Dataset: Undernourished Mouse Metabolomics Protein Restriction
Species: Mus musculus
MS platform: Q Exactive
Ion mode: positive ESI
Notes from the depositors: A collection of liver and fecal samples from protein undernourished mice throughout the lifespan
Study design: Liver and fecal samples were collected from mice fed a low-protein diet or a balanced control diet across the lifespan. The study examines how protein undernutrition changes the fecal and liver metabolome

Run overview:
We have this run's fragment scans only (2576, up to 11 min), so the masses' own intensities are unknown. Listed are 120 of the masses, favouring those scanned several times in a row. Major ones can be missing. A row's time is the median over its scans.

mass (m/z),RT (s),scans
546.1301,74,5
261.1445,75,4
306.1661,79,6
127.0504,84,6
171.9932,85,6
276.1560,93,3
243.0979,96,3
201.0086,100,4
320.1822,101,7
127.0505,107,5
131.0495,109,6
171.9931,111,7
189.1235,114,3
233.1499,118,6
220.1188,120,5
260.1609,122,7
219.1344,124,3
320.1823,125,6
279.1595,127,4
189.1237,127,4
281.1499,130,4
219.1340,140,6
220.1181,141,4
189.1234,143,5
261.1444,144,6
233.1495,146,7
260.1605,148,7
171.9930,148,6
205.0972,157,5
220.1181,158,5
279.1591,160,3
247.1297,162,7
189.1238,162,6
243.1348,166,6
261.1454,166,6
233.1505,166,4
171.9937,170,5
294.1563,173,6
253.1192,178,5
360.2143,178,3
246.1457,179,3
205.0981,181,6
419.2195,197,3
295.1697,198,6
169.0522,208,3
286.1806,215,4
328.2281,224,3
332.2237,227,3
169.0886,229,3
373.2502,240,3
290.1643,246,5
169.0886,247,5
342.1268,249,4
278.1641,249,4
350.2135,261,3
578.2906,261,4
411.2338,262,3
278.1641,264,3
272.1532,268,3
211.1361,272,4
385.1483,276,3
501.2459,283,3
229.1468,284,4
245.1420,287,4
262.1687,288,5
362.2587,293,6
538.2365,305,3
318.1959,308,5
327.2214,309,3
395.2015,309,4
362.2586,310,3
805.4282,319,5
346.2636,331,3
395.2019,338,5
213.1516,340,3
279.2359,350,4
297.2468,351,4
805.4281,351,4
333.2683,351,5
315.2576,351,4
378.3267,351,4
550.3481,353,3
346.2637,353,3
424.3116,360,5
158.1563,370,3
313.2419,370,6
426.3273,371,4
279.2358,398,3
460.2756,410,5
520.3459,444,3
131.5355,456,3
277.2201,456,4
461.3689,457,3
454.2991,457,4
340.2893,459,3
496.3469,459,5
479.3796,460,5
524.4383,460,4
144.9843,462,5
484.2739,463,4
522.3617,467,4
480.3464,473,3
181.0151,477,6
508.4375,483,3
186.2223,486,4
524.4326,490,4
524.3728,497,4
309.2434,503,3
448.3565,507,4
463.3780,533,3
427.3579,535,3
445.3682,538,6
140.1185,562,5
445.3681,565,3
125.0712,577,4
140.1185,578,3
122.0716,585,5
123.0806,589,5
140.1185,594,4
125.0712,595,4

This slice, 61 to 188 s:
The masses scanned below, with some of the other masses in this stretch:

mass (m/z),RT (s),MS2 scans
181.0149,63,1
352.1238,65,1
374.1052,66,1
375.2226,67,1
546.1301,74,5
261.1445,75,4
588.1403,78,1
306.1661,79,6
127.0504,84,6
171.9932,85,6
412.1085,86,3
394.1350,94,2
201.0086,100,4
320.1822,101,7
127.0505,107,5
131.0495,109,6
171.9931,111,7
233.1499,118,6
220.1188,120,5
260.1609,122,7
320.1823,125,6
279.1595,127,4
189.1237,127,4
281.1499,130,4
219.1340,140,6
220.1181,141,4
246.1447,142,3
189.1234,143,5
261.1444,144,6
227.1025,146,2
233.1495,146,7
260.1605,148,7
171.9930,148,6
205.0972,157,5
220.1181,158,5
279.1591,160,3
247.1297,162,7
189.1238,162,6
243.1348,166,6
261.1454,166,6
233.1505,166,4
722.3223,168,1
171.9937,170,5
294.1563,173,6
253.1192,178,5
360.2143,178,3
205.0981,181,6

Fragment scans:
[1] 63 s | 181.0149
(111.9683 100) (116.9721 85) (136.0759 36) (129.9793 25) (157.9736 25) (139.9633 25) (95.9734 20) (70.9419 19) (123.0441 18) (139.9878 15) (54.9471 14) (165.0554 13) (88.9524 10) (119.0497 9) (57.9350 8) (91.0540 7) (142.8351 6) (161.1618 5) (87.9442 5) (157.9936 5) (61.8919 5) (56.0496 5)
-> Likely inorganic or metal-containing ion. Estimated probability 0.80.

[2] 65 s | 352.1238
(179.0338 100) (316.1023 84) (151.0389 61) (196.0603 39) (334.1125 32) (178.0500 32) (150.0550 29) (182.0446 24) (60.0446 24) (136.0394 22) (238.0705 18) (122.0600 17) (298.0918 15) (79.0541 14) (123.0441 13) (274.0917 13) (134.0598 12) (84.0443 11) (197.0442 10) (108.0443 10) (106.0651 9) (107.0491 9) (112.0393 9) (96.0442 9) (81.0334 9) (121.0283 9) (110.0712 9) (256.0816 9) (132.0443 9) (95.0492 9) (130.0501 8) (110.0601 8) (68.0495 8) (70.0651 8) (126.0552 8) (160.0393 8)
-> Tentatively N-Acetyl-9-O-acetylneuraminic acid, CC(=O)NC1C(O)CC(O)(C(=O)O)OC1C(O)C(O)COC(C)=O or a related isomer (C13H21NO10, [M+H]+). Estimated probability 0.51. Class: Organooxygen compounds.
Peaks: 60.0446: C2H6NO+; 68.0495: C4H6N+; 70.0651: C4H8N+; 79.0541: C6H7+; 81.0334: C5H5O+; 84.0443: C4H6NO+; 95.0492: C6H7O+; 96.0442: C5H6NO+; 106.0651: C7H8N+; 107.0491: C7H7O+; 108.0443: C6H6NO+; 110.0601: C6H8NO+; 112.0393: C5H6NO2+; 121.0283: C7H5O2+; 122.0600: C7H8NO+; 123.0441: C7H7O2+; 126.0552: C6H8NO2+; 130.0501: C5H8NO3+; 132.0443: C8H6NO+; 134.0598: C8H8NO+; 136.0394: C7H6NO2+; 150.0550: C8H8NO2+; 151.0389: C8H7O3+; 160.0393: C9H6NO2+; 178.0500: C9H8NO3+; 179.0338: C9H7O4+; 182.0446: C8H8NO4+; 238.0705: C11H12NO5+; 256.0816: C11H14NO6+; 274.0917: C11H16NO7+ loss of C2H6O3; 298.0918: C13H16NO7+ loss of 3 H2O; 316.1023: C13H18NO8+ loss of 2 H2O; 334.1125: C13H20NO9+ loss of H2O
Candidates for C13H21NO10 [M+H]+, with the chance of each: 38% N-Acetyl-9-O-acetylneuraminic acid, CC(=O)NC1C(O)CC(O)(C(=O)O)OC1C(O)C(O)COC(C)=O; 7% 7-O-Acetyl-N-acetylneuraminic acid, CC(=O)NC1C(O)CC(O)(C(=O)O)OC1C(OC(C)=O)C(O)CO; 4% CC(=O)OCC(O)C(O)C1OC(O)(C(=O)O)CC(O)(C(C)=O)C1N; 4% CC(=O)NC1C(OC(C)=O)CC(O)(C(=O)O)OC1C(O)C(O)CO; 47% something else

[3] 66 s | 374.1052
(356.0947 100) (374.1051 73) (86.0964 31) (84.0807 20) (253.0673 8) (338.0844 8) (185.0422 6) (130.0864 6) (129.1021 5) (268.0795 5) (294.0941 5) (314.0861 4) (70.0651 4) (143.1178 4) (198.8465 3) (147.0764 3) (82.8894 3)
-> Appears at about the same time as scan 2, and the two masses fit one molecule, C13H21NO10, as [M+H]+ there and [M+Na]+ here. So this ion is probably C13H21NNaO10+.
Peaks: 70.0651: C4H8N+; 84.0807: C5H10N+; 86.0964: C5H12N+; 130.0864: C6H12NO2+; 185.0422: C6H10NaO5+; 253.0673: C10H14NaO6+; 268.0795: C10H15NNaO6+; 294.0941: C12H17NNaO6+ loss of CH4O4; 314.0861: C11H17NNaO8+ loss of C2H4O2; 356.0947: C13H19NNaO9+ loss of H2O; 374.1051: precursor
Candidates for C13H21NO10 [M+Na]+, with the chance of each: 27% N-Acetyl-9-O-acetylneuraminic acid, CC(=O)NC1C(O)CC(O)(C(=O)O)OC1C(O)C(O)COC(C)=O; 12% CC(=O)NC1C(C(O)C(O)CO)OC(O)(C(=O)O)CC1(O)C(C)=O; 9% CC(=O)NC1C(O)CC(O)(C(=O)O)OC1C(O)C(O)C(O)C(C)=O; 7% CC(=O)NC1C(O)CC(O)(C(=O)O)OC1C(O)C(CO)OC(C)=O; 6% CC(=O)N(C(C)=O)C1C(O)CC(O)(C(=O)O)OC1C(O)C(O)CO; 39% something else

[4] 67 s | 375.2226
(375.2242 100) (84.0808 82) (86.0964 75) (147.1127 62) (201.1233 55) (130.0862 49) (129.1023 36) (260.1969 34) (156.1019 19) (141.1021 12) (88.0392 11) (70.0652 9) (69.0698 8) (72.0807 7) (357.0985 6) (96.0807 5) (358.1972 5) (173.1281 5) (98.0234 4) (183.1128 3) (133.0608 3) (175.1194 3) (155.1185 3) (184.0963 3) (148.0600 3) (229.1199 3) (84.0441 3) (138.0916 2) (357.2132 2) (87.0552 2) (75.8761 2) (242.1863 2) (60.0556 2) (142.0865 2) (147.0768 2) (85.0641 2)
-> Likely formula C16H30N4O6 ([M+H]+, ion C16H31N4O6+). Estimated probability 0.89. Class: Polypeptides.
Peaks: 69.0698: C5H9+; 70.0652: C4H8N+; 72.0807: C4H10N+; 84.0808: C5H10N+; 86.0964: C5H12N+; 88.0392: C3H6NO2+; 96.0807: C6H10N+; 98.0234: C4H4NO2+; 129.1023: C6H13N2O+; 130.0862: C6H12NO2+; 133.0608: C4H9N2O3+; 141.1021: C7H13N2O+; 147.1127: C6H15N2O2+; 156.1019: C8H14NO2+; 173.1281: C8H17N2O2+; 175.1194: C6H15N4O2+; 183.1128: C9H15N2O2+; 201.1233: C9H17N2O3+; 260.1969: C12H26N3O3+; 358.1972: C16H28N3O6+ loss of NH3; 375.2242: precursor
Candidates for C16H30N4O6 [M+H]+, with the chance of each: 27% aspartylleucyllysine, CC(C)CC(NC(=O)C(N)CC(=O)O)C(=O)NC(CCCCN)C(=O)O; 6% aspartylisoleucyllysine, CCC(C)C(NC(=O)C(N)CC(=O)O)C(=O)NC(CCCCN)C(=O)O; 4% leucylaspartyllysine, CC(C)CC(N)C(=O)NC(CC(=O)O)C(=O)NC(CCCCN)C(=O)O; 63% something else

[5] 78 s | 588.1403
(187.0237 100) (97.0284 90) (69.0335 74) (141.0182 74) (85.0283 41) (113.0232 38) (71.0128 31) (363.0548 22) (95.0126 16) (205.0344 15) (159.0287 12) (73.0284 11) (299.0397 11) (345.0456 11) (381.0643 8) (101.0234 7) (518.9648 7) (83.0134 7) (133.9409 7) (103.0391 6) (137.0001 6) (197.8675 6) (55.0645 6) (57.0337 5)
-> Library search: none. Candidate ion formulas, none certain: C27H26NO14+ 0.14. Fragments with one fitting formula: 113.0232 C5H5O3+, 103.0391 C4H7O3+, 101.0234 C4H5O3+, 95.0126 C5H3O2+, 85.0283 C4H5O2+, 83.0134 C4H3O2+, 73.0284 C3H5O2+, 71.0128 C3H3O2+, 57.0337 C3H5O+.

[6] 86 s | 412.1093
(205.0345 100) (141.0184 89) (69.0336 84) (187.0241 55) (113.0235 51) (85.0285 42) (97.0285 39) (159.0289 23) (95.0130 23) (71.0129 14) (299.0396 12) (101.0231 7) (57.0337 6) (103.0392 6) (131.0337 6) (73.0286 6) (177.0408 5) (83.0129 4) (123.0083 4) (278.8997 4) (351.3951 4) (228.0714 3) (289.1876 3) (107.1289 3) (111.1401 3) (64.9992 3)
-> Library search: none. Candidate ion formulas, none certain: C14H22NO13+ 0.42. Fragments with one fitting formula: 113.0235 C5H5O3+, 103.0392 C4H7O3+, 101.0231 C4H5O3+, 95.0130 C5H3O2+, 85.0285 C4H5O2+, 73.0286 C3H5O2+, 71.0129 C3H3O2+, 57.0337 C3H5O+.

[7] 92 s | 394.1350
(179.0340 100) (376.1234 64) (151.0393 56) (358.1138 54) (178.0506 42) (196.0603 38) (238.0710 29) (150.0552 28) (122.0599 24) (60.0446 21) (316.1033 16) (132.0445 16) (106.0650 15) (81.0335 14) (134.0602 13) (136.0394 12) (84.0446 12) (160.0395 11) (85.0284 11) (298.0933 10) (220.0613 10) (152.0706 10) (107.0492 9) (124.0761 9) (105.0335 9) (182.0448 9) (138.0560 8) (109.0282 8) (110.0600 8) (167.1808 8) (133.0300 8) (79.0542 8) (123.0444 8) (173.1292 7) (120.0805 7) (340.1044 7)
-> Tentatively CC(=O)NC1C(O)CC(O)(C(=O)O)OC1C(OC(C)=O)C(O)COC(C)=O or a related isomer (C15H23NO11, [M+H]+). Estimated probability 0.51.
Peaks: 60.0446: C2H6NO+; 79.0542: C6H7+; 81.0335: C5H5O+; 84.0446: C4H6NO+; 85.0284: C4H5O2+; 105.0335: C7H5O+; 106.0650: C7H8N+; 107.0492: C7H7O+; 109.0282: C6H5O2+; 110.0600: C6H8NO+; 120.0805: C8H10N+; 122.0599: C7H8NO+; 123.0444: C7H7O2+; 124.0761: C7H10NO+; 132.0445: C8H6NO+; 134.0602: C8H8NO+; 136.0394: C7H6NO2+; 138.0560: C7H8NO2+; 150.0552: C8H8NO2+; 151.0393: C8H7O3+; 152.0706: C8H10NO2+; 160.0395: C9H6NO2+; 178.0506: C9H8NO3+; 179.0340: C9H7O4+; 182.0448: C8H8NO4+; 196.0603: C9H10NO4+; 298.0933: C13H16NO7+; 316.1033: C13H18NO8+ loss of C2H6O3; 340.1044: C15H18NO8+ loss of 3 H2O; 358.1138: C15H20NO9+ loss of 2 H2O; 376.1234: C15H22NO10+ loss of H2O
Candidates for C15H23NO11 [M+H]+, with the chance of each: 34% CC(=O)NC1C(O)CC(O)(C(=O)O)OC1C(OC(C)=O)C(O)COC(C)=O; 14% CC(=O)NC1C(O)CC(O)(C(=O)O)OC1C(O)C(COC(C)=O)OC(C)=O; 6% CC(=O)NC(C(O)CC(=O)C(=O)O)C(O)C(OC(C)=O)C(O)COC(C)=O; 4% CC(=O)NC(C(O)CC(=O)C(=O)O)C(O)C(O)C(COC(C)=O)OC(C)=O; 42% something else

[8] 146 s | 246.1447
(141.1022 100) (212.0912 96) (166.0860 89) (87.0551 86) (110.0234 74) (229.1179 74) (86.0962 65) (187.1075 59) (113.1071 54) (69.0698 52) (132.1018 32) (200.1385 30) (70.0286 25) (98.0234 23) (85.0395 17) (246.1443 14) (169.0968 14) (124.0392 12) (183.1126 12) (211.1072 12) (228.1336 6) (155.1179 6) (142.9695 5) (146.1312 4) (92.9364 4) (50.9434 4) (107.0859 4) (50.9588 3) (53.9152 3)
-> Likely formula C10H19N3O4 ([M+H]+, ion C10H20N3O4+). Estimated probability 1.00. Class: Carboxylic acids and derivatives.
Peaks: 69.0698: C5H9+; 70.0286: C3H4NO+; 85.0395: C3H5N2O+; 86.0962: C5H12N+; 87.0551: C3H7N2O+; 98.0234: C4H4NO2+; 110.0234: C5H4NO2+; 113.1071: C6H13N2+; 124.0392: C6H6NO2+; 132.1018: C6H14NO2+; 141.1022: C7H13N2O+; 155.1179: C8H15N2O+ loss of C2H5NO3; 166.0860: C9H12NO2+; 169.0968: C8H13N2O2+ loss of C2H7NO2; 183.1126: C9H15N2O2+ loss of CH5NO2; 187.1075: C8H15N2O3+ loss of C2H5NO; 200.1385: C9H18N3O2+ loss of CH2O2; 211.1072: C10H15N2O3+ loss of H2O + NH3; 228.1336: C10H18N3O3+ loss of H2O; 229.1179: C10H17N2O4+ loss of NH3; 246.1443: precursor
Candidates for C10H19N3O4 [M+H]+, with the chance of each: 18% Asparaginyl-Isoleucine, CCC(C)C(NC(=O)C(N)CC(N)=O)C(=O)O; 4% Asn-Leu, CC(C)CC(NC(=O)C(N)CC(N)=O)C(=O)O; 78% something else

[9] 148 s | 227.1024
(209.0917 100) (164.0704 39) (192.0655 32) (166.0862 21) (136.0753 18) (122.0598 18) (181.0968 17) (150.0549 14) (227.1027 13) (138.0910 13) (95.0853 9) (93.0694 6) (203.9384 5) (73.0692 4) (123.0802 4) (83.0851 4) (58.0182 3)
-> Tentatively Proxibarbal, C=CCC1(CC(C)O)C(=O)NC(=O)NC1=O or a related isomer (C10H14N2O4, [M+H]+). Estimated probability 0.62.
Peaks: 83.0851: C6H11+; 93.0694: C7H9+; 95.0853: C7H11+; 122.0598: C7H8NO+; 123.0802: C8H11O+; 136.0753: C8H10NO+ loss of C2H5NO3; 138.0910: C8H12NO+ loss of C2H3NO3; 150.0549: C8H8NO2+ loss of C2H7NO2; 164.0704: C9H10NO2+ loss of CH5NO2; 166.0862: C9H12NO2+ loss of CH3NO2; 181.0968: C9H13N2O2+ loss of CH2O2; 192.0655: C10H10NO3+ loss of H2O + NH3; 209.0917: C10H13N2O3+ loss of H2O; 227.1027: precursor
Candidates for C10H14N2O4 [M+H]+, with the chance of each: 49% Proxibarbal, C=CCC1(CC(C)O)C(=O)NC(=O)NC1=O; 18% CC1(C2(CCC(=O)O)NC(=O)NC2=O)CC1; 8% 6-isocyanato-4-(2-isocyanatoethyl)hexanoic acid, O=C=NCCC(CCN=C=O)CCC(=O)O; 5% 2-(2,4-dioxo-1,3-diazaspiro[4.5]decan-6-yl)acetic acid, O=C(O)CC1CCCCC12NC(=O)NC2=O; 20% something else

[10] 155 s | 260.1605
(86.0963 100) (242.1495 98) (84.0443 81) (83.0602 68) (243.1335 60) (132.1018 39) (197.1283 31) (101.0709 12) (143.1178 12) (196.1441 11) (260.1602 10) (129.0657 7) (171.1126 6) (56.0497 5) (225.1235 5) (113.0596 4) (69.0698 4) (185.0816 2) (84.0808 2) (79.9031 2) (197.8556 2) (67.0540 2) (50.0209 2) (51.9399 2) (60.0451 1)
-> Likely formula C11H21N3O4 ([M+H]+, ion C11H22N3O4+). Estimated probability 0.98. Class: Carboxylic acids and derivatives.
Peaks: 56.0497: C3H6N+; 83.0602: C4H7N2+; 84.0443: C4H6NO+; 86.0963: C5H12N+; 101.0709: C4H9N2O+; 113.0596: C6H9O2+; 129.0657: C5H9N2O2+; 132.1018: C6H14NO2+; 143.1178: C7H15N2O+; 171.1126: C8H15N2O2+ loss of C3H7NO2; 196.1441: C10H18N3O+ loss of CH2O2 + H2O; 197.1283: C10H17N2O2+ loss of CH5NO2; 225.1235: C11H17N2O3+ loss of H2O + NH3; 242.1495: C11H20N3O3+ loss of H2O; 243.1335: C11H19N2O4+ loss of NH3; 260.1602: precursor
Candidates for C11H21N3O4 [M+H]+, with the chance of each: 10% Gln-Ile, CCC(C)C(NC(=O)C(N)CCC(N)=O)C(=O)O; 6% Gln-Leu, CC(C)CC(NC(=O)C(N)CCC(N)=O)C(=O)O; 84% something else

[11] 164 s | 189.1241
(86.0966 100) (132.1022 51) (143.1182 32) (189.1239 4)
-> Likely formula C8H16N2O3 ([M+H]+, ion C8H17N2O3+). Estimated probability 0.98. Class: Carboxylic acids and derivatives.
Peaks: 86.0966: C5H12N+; 132.1022: C6H14NO2+ loss of C2H3NO; 143.1182: C7H15N2O+ loss of CH2O2; 189.1239: precursor
Candidates for C8H16N2O3 [M+H]+, with the chance of each: 16% Gly-Ile, CCC(C)C(NC(=O)CN)C(=O)O; 12% Gly-Leu, CC(C)CC(NC(=O)CN)C(=O)O; 72% something else

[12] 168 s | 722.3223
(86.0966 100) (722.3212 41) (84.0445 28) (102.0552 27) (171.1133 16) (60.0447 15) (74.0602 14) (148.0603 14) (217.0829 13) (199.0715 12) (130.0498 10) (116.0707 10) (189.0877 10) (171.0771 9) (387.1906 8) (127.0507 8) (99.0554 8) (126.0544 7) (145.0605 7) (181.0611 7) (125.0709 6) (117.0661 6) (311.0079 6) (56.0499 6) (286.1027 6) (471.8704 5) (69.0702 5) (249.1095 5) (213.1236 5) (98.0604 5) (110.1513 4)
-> Likely formula C28H47N7O15 ([M+H]+, ion C28H48N7O15+). Estimated probability 0.76.
Peaks: 56.0499: C3H6N+; 60.0447: C2H6NO+; 69.0702: C5H9+; 74.0602: C3H8NO+; 84.0445: C4H6NO+; 86.0966: C5H12N+; 98.0604: C5H8NO+; 99.0554: C4H7N2O+; 102.0552: C4H8NO2+; 116.0707: C5H10NO2+; 117.0661: C4H9N2O2+; 125.0709: C6H9N2O+; 126.0544: C6H8NO2+; 127.0507: C5H7N2O2+; 130.0498: C5H8NO3+; 145.0605: C5H9N2O3+; 148.0603: C5H10NO4+; 171.0771: C7H11N2O3+; 171.1133: C8H15N2O2+; 181.0611: C8H9N2O3+; 213.1236: C10H17N2O3+; 286.1027: C11H16N3O6+; 722.3212: precursor

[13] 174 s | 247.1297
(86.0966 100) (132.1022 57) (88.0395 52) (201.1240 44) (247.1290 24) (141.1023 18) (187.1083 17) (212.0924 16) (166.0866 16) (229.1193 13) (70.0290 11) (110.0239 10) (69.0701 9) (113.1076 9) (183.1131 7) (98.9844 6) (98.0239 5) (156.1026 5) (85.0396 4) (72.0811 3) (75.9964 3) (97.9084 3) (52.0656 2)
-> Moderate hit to aspartylleucine, CC(C)CC(NC(=O)C(N)CC(=O)O)C(=O)O; C10H18N2O5 as [M+H]+. The formula is firmer than the structure. Belongs to Organic acids and derivatives > Carboxylic acids and derivatives.
Peaks: 69.0701: C5H9+; 70.0290: C3H4NO+; 72.0811: C4H10N+; 85.0396: C3H5N2O+; 86.0966: C5H12N+; 88.0395: C3H6NO2+; 98.0239: C4H4NO2+; 110.0239: C5H4NO2+; 113.1076: C6H13N2+; 132.1022: C6H14NO2+; 141.1023: C7H13N2O+; 156.1026: C8H14NO2+ loss of C2H5NO3; 166.0866: C9H12NO2+; 183.1131: C9H15N2O2+ loss of CH2O2 + H2O; 187.1083: C8H15N2O3+ loss of C2H4O2; 201.1240: C9H17N2O3+ loss of CH2O2; 212.0924: C10H14NO4+ loss of H2O + NH3; 229.1193: C10H17N2O4+ loss of H2O; 247.1290: precursor

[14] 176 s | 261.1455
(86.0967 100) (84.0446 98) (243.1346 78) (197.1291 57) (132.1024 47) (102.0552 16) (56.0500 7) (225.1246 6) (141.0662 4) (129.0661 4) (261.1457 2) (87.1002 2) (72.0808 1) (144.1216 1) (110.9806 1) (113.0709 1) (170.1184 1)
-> Likely formula C11H20N2O5 ([M+H]+, ion C11H21N2O5+). Estimated probability 0.98. Class: Carboxylic acids and derivatives.
Peaks: 56.0500: C3H6N+; 84.0446: C4H6NO+; 86.0967: C5H12N+; 102.0552: C4H8NO2+; 132.1024: C6H14NO2+; 141.0662: C6H9N2O2+; 197.1291: C10H17N2O2+ loss of CH2O2 + H2O; 225.1246: C11H17N2O3+ loss of 2 H2O; 243.1346: C11H19N2O4+ loss of H2O; 261.1457: precursor
Candidates for C11H20N2O5 [M+H]+, with the chance of each: 43% glutamylisoleucine, CCC(C)C(NC(=O)C(N)CCC(=O)O)C(=O)O; 3% Glu-Leu, CC(C)CC(NC(=O)C(N)CCC(=O)O)C(=O)O; 3% gamma-Glu-Ile, CCC(C)C(NC(=O)CCC(N)C(=O)O)C(=O)O; 51% something else

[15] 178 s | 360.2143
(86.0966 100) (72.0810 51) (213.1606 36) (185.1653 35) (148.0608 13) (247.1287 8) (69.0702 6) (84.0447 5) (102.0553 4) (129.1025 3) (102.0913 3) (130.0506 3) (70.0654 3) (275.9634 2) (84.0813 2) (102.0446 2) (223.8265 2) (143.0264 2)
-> Likely formula C16H29N3O6 ([M+H]+, ion C16H30N3O6+). Estimated probability 0.99. Class: Polypeptides.
Peaks: 69.0702: C5H9+; 72.0810: C4H10N+; 84.0447: C4H6NO+; 86.0966: C5H12N+; 148.0608: C5H10NO4+; 185.1653: C10H21N2O+; 213.1606: C11H21N2O2+; 247.1287: C10H19N2O5+
Candidates for C16H29N3O6 [M+H]+, with the chance of each: 48% Ile-Val-Glu, CCC(C)C(N)C(=O)NC(C(=O)NC(CCC(=O)O)C(=O)O)C(C)C; 6% Leu-Val-Glu, CC(C)CC(N)C(=O)NC(C(=O)NC(CCC(=O)O)C(=O)O)C(C)C; 4% Val-Ile-Glu, CCC(C)C(NC(=O)C(N)C(C)C)C(=O)NC(CCC(=O)O)C(=O)O; 42% something else

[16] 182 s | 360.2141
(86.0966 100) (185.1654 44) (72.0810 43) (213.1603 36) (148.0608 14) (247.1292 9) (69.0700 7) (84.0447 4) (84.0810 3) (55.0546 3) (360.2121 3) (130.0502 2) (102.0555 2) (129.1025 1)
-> Likely formula C16H29N3O6 ([M+H]+, ion C16H30N3O6+). Estimated probability 0.99. Class: Polypeptides.
Peaks: 69.0700: C5H9+; 72.0810: C4H10N+; 86.0966: C5H12N+; 148.0608: C5H10NO4+; 185.1654: C10H21N2O+; 213.1603: C11H21N2O2+; 247.1292: C10H19N2O5+; 360.2121: precursor
Candidates for C16H29N3O6 [M+H]+, with the chance of each: 48% Ile-Val-Glu, CCC(C)C(N)C(=O)NC(C(=O)NC(CCC(=O)O)C(=O)O)C(C)C; 6% Leu-Val-Glu, CC(C)CC(N)C(=O)NC(C(=O)NC(CCC(=O)O)C(=O)O)C(C)C; 4% Val-Ile-Glu, CCC(C)C(NC(=O)C(N)C(C)C)C(=O)NC(CCC(=O)O)C(=O)O; 42% something else

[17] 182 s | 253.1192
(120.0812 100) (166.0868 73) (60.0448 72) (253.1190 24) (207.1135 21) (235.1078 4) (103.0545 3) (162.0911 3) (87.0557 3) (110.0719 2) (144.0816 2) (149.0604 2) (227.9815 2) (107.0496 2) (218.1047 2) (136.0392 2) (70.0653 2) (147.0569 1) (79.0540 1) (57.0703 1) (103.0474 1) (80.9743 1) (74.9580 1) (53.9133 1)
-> Level 3: C12H16N2O4 | [M+H]+ | Ser-phe or isomer | NC(CO)C(=O)NC(Cc1ccccc1)C(=O)O. Compound class: Organic acids and derivatives > Carboxylic acids and derivatives.
Peaks: 57.0703: C4H9+; 60.0448: C2H6NO+; 70.0653: C4H8N+; 87.0557: C3H7N2O+; 120.0812: C8H10N+; 144.0816: C10H10N+; 149.0604: C9H9O2+; 162.0911: C10H12NO+ loss of C2H5NO3; 166.0868: C9H12NO2+ loss of C3H5NO2; 207.1135: C11H15N2O2+ loss of CH2O2; 235.1078: C12H15N2O3+ loss of H2O; 253.1190: precursor

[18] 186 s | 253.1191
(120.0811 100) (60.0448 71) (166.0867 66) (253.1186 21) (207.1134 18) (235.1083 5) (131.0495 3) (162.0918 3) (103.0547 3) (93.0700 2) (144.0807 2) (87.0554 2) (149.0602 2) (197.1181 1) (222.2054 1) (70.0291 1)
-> [M+H]+ of C12H16N2O4. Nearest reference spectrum Ser-phe, O=C(NC(Cc1ccccc1)C(=O)O)C(N)CO; the fit is partial, so an isomer is as likely. (Carboxylic acids and derivatives).
Peaks: 60.0448: C2H6NO+; 87.0554: C3H7N2O+; 120.0811: C8H10N+; 131.0495: C9H7O+; 144.0807: C10H10N+; 149.0602: C9H9O2+; 162.0918: C10H12NO+ loss of C2H5NO3; 166.0867: C9H12NO2+ loss of C3H5NO2; 207.1134: C11H15N2O2+ loss of CH2O2; 235.1083: C12H15N2O3+ loss of H2O; 253.1186: precursor

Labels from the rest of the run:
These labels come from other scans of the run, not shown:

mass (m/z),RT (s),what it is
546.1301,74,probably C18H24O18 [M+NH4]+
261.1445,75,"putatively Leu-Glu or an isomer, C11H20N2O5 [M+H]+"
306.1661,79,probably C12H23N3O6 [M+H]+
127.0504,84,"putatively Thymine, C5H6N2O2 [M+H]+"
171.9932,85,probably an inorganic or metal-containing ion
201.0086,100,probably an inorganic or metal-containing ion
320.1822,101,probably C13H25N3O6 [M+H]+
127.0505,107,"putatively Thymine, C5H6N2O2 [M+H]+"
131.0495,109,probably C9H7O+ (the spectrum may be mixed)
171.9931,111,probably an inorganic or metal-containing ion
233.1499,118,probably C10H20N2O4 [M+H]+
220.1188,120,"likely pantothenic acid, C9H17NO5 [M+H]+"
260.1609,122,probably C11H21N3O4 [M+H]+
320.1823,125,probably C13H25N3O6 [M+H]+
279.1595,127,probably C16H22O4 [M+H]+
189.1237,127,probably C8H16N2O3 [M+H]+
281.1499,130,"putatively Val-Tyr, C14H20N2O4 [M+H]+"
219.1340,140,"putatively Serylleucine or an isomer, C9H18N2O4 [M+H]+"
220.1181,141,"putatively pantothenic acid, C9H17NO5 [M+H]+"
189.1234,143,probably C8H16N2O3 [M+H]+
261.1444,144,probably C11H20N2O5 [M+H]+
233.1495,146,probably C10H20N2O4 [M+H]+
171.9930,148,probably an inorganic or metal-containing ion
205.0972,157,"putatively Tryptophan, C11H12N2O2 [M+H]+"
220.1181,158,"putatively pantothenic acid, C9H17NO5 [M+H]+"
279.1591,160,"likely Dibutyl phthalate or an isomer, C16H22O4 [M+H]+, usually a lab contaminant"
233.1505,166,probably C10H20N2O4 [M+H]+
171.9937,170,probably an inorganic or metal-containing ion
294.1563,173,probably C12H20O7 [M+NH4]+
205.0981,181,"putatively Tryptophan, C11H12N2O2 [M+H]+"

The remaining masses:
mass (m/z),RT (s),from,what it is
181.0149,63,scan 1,probably an inorganic or metal-containing ion
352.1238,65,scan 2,"tentatively N-Acetyl-9-O-acetylneuraminic acid or an isomer, C13H21NO10 [M+H]+"
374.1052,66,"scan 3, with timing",probably [M+Na]+ of the molecule that gives 352.1238 (tentatively N-Acetyl-9-O-acetylneuraminic acid or an isomer)
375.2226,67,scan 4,probably C16H30N4O6 [M+H]+
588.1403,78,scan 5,no label
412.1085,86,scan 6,no label
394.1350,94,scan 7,"tentatively CC(=O)NC1C(O)CC(O)(C(=O)O)OC1C(OC(C)=O)C(O)COC(C)=O or an isomer, C15H23NO11 [M+H]+"
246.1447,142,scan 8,probably C10H19N3O4 [M+H]+
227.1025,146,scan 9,"tentatively Proxibarbal or an isomer, C10H14N2O4 [M+H]+"
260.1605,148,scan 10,probably C11H21N3O4 [M+H]+
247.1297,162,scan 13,"tentatively aspartylleucine or an isomer, C10H18N2O5 [M+H]+"
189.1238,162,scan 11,probably C8H16N2O3 [M+H]+
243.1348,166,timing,probably [M+H-H2O]+ of the molecule that gives 261.1454 (C11H20N2O5)
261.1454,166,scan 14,probably C11H20N2O5 [M+H]+
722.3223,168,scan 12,probably C28H47N7O15 [M+H]+
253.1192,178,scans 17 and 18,"tentatively Ser-phe or an isomer, C12H16N2O4 [M+H]+"
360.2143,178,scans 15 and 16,probably C16H29N3O6 [M+H]+

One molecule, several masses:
- At 65 s, 2 masses probably come from one molecule, tentatively N-Acetyl-9-O-acetylneuraminic acid or an isomer (C13H21NO10): 352.1238 [M+H]+ and 374.1052 [M+Na]+.
- At 166 s, 2 masses probably come from one molecule, C11H20N2O5: 261.1454 [M+H]+ and 243.1348 [M+H-H2O]+.